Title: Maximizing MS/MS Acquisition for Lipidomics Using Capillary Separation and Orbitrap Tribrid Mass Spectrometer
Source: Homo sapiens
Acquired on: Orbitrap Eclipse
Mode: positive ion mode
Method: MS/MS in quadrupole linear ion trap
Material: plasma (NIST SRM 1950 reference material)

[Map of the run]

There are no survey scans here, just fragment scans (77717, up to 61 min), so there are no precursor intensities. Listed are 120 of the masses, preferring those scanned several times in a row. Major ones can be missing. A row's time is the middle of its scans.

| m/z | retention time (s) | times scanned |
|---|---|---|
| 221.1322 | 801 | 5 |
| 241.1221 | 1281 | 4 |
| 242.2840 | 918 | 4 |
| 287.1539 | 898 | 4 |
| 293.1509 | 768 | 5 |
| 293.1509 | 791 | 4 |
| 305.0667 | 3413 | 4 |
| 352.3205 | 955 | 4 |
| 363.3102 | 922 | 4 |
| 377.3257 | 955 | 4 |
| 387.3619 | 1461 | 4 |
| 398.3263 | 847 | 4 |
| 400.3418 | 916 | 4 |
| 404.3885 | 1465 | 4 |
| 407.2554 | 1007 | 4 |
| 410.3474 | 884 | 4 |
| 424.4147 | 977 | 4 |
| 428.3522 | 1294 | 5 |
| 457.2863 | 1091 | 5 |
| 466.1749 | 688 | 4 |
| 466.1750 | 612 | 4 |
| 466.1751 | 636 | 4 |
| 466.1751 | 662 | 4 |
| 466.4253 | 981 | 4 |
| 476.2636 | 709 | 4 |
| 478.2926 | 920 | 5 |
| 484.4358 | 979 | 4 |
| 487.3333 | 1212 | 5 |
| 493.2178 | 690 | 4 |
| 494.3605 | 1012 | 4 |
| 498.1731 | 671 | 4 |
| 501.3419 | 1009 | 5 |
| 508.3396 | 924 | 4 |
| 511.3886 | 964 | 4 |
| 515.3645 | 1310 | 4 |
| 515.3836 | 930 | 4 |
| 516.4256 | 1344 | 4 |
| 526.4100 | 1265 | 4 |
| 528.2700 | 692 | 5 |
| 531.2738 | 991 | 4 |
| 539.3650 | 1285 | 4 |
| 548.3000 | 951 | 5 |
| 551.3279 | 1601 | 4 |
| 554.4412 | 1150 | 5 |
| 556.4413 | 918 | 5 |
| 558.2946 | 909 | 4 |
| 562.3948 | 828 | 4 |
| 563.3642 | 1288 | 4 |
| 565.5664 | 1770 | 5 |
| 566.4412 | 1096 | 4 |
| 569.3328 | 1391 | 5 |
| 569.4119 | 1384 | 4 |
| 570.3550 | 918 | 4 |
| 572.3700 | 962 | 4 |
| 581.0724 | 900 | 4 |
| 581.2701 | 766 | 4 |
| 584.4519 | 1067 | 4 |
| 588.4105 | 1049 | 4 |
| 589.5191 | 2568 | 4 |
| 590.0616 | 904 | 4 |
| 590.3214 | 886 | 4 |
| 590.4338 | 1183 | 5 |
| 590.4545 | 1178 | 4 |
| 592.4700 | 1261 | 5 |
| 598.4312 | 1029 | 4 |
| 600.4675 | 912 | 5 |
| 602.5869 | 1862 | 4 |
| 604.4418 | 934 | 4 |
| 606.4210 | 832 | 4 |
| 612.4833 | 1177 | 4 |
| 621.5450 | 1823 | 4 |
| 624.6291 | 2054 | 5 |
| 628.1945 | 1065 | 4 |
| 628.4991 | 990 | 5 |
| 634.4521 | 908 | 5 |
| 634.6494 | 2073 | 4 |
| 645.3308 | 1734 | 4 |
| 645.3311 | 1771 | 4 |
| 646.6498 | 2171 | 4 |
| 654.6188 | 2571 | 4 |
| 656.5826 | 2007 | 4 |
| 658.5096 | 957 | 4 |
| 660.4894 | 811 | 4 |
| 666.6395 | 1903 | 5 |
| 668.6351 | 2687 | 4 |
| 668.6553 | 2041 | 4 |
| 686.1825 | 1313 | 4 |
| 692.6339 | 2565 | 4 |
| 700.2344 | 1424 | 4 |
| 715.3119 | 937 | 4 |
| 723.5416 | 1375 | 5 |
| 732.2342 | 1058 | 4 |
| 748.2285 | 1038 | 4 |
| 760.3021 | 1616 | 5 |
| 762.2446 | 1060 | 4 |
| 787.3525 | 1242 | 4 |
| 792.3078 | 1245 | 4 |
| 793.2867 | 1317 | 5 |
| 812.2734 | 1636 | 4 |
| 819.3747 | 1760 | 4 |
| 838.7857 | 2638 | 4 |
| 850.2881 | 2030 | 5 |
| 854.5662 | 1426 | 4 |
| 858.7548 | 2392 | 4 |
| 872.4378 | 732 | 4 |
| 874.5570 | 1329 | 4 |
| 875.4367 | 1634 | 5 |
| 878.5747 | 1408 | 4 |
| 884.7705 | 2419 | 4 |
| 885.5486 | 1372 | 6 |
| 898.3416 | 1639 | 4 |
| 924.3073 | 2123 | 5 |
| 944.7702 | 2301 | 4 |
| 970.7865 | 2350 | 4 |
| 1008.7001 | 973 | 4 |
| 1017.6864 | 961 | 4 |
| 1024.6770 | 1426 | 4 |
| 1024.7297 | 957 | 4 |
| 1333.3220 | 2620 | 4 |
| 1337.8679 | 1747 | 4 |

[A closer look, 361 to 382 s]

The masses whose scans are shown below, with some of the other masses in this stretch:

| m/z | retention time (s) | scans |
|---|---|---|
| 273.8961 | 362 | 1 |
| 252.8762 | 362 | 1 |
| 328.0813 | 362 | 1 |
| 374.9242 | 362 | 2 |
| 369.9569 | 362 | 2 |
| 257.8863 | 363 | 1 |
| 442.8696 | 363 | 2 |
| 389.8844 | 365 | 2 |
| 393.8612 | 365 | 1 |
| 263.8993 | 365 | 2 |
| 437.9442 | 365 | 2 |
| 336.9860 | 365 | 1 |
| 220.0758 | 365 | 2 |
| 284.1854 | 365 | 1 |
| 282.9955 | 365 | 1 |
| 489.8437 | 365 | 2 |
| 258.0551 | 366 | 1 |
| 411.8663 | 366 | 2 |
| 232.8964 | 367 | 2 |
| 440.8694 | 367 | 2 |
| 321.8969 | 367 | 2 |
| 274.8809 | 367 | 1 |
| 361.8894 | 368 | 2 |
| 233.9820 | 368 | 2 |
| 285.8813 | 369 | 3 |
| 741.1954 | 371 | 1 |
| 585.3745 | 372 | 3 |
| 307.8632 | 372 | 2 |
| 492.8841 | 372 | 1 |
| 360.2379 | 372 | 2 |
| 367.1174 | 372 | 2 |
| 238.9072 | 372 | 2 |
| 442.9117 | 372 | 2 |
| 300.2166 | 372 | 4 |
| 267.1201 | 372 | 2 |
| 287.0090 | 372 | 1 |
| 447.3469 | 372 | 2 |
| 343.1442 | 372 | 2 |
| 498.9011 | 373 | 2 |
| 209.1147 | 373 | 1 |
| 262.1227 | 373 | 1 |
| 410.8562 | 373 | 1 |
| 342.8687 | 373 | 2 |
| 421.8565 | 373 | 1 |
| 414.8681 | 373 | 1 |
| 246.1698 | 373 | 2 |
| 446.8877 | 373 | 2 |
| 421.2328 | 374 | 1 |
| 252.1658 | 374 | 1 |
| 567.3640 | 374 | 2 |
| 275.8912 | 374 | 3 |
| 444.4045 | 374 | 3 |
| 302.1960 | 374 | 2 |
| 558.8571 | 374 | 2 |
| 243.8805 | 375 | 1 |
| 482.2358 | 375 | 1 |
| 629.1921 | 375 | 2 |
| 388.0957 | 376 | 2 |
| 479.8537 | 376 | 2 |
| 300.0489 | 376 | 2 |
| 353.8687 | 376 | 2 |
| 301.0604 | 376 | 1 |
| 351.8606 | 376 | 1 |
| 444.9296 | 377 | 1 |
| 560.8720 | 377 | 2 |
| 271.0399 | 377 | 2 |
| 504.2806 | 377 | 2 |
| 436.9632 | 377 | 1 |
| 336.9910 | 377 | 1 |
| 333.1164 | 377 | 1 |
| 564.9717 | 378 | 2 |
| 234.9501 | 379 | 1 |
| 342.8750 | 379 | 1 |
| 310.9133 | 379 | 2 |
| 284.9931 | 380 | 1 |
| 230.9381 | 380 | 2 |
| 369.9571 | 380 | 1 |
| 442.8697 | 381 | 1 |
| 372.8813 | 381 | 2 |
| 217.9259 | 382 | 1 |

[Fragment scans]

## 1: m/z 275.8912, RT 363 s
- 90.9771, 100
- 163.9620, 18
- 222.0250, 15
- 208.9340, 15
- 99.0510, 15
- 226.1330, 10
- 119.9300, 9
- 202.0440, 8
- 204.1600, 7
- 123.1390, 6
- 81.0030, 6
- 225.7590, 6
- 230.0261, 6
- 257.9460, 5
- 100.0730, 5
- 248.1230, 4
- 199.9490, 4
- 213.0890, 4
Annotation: Reads as inorganic or metal-containing ion. This scan alone may not settle the call. Estimated probability 0.78.

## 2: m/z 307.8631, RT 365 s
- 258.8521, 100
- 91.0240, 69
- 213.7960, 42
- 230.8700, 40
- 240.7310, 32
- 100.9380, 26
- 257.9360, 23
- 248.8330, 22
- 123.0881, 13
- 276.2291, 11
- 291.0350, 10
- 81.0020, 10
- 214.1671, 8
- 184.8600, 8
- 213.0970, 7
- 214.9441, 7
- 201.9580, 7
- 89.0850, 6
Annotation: Reads as inorganic or metal-containing ion. Estimated probability 0.65.

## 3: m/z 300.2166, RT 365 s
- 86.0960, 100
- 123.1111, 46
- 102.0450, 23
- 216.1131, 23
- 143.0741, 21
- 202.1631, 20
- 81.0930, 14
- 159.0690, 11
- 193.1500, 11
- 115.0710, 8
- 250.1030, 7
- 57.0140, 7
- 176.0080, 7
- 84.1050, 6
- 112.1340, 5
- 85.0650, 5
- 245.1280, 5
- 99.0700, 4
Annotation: Best ion formula, uncertain: C16H30NO4+.

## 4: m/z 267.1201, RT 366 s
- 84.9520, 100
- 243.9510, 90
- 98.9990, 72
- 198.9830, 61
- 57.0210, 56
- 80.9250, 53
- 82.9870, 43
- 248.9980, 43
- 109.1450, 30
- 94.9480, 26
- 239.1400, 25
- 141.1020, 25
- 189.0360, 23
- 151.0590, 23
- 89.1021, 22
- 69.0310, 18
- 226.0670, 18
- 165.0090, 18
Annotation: Unknown.

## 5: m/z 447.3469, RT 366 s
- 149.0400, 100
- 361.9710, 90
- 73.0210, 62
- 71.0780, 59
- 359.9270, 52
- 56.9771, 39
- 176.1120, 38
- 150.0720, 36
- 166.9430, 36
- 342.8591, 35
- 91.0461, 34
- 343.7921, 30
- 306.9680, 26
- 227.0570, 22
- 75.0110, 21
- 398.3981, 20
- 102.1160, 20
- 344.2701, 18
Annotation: Best ion formula, uncertain: C28H47O4+. Much of the strong signal is not assigned to this ion.

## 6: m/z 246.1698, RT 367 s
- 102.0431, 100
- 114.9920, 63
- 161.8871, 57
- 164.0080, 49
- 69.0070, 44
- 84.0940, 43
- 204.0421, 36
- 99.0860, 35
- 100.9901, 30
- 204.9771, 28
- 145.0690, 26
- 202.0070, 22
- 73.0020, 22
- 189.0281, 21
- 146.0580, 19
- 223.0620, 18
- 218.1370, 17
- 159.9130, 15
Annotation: Best ion formula, uncertain: C12H24NO4+. This scan alone may not settle the call. Much of the strong signal is not assigned to this ion.

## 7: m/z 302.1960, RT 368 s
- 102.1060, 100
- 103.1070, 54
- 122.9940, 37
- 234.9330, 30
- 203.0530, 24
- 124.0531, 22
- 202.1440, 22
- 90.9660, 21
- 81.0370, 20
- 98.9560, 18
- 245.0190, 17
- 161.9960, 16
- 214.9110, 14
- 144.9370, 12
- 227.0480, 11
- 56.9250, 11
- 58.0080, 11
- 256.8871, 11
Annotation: Best ion formula, uncertain: C15H28NO5+. Much of the strong signal is not assigned to this ion.

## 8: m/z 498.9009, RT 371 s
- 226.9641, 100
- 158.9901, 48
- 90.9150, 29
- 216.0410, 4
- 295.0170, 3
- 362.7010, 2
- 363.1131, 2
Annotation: Reads as salt cluster ion. This scan alone may not settle the call. Estimated probability 0.94.

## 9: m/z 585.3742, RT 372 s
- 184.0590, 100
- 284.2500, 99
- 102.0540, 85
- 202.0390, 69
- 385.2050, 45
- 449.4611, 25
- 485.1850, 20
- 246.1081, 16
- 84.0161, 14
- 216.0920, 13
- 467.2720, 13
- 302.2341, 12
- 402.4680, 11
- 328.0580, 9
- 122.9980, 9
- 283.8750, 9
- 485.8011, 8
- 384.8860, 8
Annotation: No confident match or formula.

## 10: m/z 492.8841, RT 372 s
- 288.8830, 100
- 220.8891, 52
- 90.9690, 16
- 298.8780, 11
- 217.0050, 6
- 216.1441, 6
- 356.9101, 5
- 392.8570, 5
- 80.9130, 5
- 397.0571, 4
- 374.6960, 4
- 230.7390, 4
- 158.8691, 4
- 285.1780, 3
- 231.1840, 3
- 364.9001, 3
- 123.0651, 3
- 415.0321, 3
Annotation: Reads as inorganic or metal-containing ion. Estimated probability 0.65.

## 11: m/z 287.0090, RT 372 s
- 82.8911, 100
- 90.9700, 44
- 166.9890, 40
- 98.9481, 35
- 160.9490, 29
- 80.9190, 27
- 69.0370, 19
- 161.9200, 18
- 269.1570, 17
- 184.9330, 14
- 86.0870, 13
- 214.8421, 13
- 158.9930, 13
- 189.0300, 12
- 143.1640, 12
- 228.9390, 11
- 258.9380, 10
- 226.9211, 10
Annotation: Reads as inorganic or metal-containing ion. Estimated probability 0.65.

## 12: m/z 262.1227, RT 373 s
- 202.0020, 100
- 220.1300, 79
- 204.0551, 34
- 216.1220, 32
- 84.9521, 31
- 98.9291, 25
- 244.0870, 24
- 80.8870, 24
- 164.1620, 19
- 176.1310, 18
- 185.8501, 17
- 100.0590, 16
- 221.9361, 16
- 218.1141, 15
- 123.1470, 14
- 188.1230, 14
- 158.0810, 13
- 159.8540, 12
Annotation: Unknown.

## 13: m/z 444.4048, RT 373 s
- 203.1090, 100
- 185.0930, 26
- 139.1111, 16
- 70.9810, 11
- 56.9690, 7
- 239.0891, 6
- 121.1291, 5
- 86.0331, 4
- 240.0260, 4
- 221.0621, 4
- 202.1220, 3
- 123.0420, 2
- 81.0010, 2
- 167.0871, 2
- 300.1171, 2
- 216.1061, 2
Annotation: The ion is C26H54NO4+. This scan alone may not settle the call. Much of the strong signal is not assigned to this ion.

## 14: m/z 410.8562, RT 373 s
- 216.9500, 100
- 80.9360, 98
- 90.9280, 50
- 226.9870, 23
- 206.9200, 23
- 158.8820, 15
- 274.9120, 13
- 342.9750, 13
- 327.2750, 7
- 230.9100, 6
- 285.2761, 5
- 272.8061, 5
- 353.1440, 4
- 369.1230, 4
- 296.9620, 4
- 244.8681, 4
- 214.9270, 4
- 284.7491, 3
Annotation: Reads as inorganic or metal-containing ion. Estimated probability 0.65.

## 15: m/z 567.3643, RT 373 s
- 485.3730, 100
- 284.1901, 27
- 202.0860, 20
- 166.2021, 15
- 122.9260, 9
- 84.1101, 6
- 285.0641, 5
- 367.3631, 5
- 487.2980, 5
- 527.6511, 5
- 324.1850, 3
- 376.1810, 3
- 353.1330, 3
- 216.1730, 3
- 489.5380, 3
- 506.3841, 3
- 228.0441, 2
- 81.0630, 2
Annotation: Best ion formula, uncertain: C30H51N2O8+.

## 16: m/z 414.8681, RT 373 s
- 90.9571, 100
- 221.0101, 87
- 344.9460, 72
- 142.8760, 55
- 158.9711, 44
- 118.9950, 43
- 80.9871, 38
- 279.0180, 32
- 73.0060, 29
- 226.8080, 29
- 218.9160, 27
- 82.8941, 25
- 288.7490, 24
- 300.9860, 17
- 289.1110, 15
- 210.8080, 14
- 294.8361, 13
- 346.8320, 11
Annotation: Reads as inorganic or metal-containing ion. This scan alone may not settle the call. Estimated probability 0.78.

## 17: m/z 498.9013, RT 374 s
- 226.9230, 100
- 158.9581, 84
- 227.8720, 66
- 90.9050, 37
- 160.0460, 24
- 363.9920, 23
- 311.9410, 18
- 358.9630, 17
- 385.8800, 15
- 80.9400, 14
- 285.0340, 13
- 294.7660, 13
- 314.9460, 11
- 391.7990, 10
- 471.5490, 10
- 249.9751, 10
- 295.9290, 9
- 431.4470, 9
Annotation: Reads as salt cluster ion. Estimated probability 0.65.

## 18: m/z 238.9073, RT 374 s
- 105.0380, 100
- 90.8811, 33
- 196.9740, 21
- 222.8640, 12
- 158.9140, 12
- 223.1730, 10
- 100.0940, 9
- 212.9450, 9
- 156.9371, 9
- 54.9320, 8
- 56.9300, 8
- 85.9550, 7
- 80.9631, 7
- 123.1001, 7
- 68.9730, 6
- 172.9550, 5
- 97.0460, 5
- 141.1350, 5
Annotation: Reads as inorganic or metal-containing ion. Estimated probability 0.65.

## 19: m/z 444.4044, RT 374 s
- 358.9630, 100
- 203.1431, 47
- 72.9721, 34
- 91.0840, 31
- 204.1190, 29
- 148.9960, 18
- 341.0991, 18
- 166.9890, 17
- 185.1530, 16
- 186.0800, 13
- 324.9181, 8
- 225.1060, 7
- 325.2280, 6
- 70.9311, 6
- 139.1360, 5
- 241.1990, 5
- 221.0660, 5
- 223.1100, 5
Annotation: The ion is C26H54NO4+. This scan alone may not settle the call. Much of the strong signal is not assigned to this ion.

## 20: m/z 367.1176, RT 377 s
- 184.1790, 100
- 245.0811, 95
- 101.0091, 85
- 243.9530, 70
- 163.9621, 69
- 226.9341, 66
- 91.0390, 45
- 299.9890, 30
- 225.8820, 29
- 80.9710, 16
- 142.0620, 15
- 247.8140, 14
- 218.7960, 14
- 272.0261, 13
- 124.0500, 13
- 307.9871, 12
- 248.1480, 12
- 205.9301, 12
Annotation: Best ion formula, uncertain: C21H19O6+. Much of the strong signal is not assigned to this ion.

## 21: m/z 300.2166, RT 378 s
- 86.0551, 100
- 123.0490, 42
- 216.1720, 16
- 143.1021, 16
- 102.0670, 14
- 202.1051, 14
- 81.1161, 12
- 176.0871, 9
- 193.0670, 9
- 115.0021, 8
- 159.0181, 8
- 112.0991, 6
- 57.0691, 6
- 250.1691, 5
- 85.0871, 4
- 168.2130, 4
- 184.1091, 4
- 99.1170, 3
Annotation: Best ion formula, uncertain: C16H30NO4+. Much of the strong signal is not assigned to this ion.

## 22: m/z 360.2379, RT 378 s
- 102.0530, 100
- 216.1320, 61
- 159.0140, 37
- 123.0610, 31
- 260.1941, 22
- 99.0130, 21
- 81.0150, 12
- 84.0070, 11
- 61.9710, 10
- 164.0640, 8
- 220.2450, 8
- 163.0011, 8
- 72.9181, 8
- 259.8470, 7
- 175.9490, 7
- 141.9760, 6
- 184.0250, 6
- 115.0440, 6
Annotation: Best ion formula, uncertain: C18H34NO6+. This scan alone may not settle the call.

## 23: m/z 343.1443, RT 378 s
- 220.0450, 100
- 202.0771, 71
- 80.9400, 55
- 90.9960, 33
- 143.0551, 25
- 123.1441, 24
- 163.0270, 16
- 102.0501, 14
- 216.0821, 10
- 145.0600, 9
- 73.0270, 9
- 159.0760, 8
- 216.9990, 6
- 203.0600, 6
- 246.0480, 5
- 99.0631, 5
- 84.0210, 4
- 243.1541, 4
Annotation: Unknown.

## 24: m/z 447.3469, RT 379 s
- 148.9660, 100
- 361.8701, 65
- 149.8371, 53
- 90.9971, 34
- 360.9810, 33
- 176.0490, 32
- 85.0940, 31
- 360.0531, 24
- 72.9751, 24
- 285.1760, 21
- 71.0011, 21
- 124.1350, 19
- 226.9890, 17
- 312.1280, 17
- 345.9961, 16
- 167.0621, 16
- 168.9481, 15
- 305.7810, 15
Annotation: Best ion formula, uncertain: C28H47O4+. Much of the strong signal is not assigned to this ion.

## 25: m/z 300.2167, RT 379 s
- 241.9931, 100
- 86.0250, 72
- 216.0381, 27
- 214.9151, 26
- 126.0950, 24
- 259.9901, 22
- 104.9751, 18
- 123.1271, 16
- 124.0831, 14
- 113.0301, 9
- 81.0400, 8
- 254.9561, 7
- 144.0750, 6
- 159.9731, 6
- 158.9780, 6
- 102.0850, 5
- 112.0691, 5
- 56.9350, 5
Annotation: Best ion formula, uncertain: C16H30NO4+. This scan alone may not settle the call. Much of the strong signal is not assigned to this ion.

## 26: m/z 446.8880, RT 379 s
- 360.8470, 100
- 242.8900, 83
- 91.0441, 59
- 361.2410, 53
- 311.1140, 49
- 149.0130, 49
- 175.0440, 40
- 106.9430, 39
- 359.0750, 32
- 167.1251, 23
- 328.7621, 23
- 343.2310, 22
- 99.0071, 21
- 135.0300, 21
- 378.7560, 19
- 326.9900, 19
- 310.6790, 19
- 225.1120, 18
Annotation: No annotation.

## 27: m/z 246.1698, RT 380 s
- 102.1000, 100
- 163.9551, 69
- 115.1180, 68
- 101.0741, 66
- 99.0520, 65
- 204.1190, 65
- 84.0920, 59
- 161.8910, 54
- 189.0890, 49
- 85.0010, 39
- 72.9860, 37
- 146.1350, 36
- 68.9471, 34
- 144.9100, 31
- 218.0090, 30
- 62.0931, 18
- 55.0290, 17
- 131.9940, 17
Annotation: Best ion formula, uncertain: C12H24NO4+. Much of the strong signal is not assigned to this ion.

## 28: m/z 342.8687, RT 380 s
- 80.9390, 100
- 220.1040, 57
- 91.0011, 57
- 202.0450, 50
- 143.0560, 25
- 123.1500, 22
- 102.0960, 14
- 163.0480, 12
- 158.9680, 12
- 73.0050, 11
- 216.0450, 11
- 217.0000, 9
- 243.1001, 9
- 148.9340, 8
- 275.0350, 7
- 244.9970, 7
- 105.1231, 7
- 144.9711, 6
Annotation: Likely salt cluster ion: C3H3O6Cl2Na6+. This scan alone may not settle the call. Estimated probability 0.93.

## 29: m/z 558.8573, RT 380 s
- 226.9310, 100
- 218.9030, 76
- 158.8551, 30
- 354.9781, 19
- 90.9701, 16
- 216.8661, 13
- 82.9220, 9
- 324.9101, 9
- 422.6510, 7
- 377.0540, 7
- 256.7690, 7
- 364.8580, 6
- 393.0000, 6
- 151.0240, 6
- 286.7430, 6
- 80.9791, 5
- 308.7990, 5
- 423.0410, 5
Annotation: Reads as inorganic or metal-containing ion. Estimated probability 0.65.

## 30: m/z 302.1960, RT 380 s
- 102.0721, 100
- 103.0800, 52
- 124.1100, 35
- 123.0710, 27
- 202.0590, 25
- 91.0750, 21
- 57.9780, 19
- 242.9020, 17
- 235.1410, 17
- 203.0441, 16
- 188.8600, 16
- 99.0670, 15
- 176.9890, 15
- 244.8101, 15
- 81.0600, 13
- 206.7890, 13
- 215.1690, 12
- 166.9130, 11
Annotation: Best ion formula, uncertain: C15H28NO5+. Much of the strong signal is not assigned to this ion.

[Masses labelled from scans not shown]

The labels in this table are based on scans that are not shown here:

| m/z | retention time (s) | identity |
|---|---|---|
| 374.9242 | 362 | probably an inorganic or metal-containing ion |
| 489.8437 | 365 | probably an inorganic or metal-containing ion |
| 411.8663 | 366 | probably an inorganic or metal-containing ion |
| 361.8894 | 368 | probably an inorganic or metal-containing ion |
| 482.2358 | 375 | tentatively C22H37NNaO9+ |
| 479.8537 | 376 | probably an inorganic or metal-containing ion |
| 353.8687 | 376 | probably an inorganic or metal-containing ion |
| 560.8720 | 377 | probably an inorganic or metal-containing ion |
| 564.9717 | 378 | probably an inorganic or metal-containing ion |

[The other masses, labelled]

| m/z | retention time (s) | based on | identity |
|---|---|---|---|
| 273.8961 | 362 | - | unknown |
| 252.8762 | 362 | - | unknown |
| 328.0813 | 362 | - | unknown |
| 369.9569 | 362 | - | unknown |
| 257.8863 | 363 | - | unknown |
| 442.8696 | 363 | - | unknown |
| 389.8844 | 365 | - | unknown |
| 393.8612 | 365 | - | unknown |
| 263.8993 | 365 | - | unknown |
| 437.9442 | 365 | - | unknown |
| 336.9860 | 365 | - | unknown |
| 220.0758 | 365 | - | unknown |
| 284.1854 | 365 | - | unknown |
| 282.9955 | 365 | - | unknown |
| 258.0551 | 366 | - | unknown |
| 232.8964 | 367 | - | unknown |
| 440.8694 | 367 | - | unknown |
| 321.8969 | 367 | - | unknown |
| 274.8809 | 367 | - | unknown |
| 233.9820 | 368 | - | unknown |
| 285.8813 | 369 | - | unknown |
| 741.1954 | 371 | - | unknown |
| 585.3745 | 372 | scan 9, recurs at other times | unknown (perhaps background, or a peak's tail) |
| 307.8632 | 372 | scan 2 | probably an inorganic or metal-containing ion |
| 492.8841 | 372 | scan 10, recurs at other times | probably an inorganic or metal-containing ion (perhaps background, or a peak's tail) |
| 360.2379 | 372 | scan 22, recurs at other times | tentatively C18H34NO6+ (perhaps background, or a peak's tail) |
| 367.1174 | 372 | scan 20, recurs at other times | tentatively C21H19O6+ (the spectrum may be mixed) (perhaps background, or a peak's tail) |
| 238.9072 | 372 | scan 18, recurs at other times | probably an inorganic or metal-containing ion (perhaps background, or a peak's tail) |
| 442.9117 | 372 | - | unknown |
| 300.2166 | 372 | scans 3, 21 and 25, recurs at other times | tentatively C16H30NO4+ (perhaps background, or a peak's tail) |
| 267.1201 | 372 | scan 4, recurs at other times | unknown (perhaps background, or a peak's tail) |
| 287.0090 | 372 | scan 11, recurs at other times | probably an inorganic or metal-containing ion (perhaps background, or a peak's tail) |
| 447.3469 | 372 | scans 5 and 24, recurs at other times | tentatively C28H47O4+ (the spectrum may be mixed) (perhaps background, or a peak's tail) |
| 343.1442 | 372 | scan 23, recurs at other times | unknown (perhaps background, or a peak's tail) |
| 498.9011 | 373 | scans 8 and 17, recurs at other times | probably a salt cluster ion (perhaps background, or a peak's tail) |
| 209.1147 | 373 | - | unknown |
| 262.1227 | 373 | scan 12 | unknown |
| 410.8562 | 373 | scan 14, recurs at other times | probably an inorganic or metal-containing ion (perhaps background, or a peak's tail) |
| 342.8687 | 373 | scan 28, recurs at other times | probably a salt cluster ion (perhaps background, or a peak's tail) |
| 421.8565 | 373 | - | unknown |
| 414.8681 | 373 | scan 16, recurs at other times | probably an inorganic or metal-containing ion (perhaps background, or a peak's tail) |
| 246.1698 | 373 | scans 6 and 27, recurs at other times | tentatively C12H24NO4+ (the spectrum may be mixed) (perhaps background, or a peak's tail) |
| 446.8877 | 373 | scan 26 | unknown |
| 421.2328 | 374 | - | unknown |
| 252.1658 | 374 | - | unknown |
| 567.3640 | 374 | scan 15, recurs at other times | tentatively C30H51N2O8+ (perhaps background, or a peak's tail) |
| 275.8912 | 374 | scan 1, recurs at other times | probably an inorganic or metal-containing ion (perhaps background, or a peak's tail) |
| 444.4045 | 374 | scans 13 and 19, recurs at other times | probably C26H54NO4+ (the spectrum may be mixed) (perhaps background, or a peak's tail) |
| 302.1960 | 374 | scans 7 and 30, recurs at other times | tentatively C15H28NO5+ (the spectrum may be mixed) (perhaps background, or a peak's tail) |
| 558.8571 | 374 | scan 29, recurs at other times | probably an inorganic or metal-containing ion (perhaps background, or a peak's tail) |
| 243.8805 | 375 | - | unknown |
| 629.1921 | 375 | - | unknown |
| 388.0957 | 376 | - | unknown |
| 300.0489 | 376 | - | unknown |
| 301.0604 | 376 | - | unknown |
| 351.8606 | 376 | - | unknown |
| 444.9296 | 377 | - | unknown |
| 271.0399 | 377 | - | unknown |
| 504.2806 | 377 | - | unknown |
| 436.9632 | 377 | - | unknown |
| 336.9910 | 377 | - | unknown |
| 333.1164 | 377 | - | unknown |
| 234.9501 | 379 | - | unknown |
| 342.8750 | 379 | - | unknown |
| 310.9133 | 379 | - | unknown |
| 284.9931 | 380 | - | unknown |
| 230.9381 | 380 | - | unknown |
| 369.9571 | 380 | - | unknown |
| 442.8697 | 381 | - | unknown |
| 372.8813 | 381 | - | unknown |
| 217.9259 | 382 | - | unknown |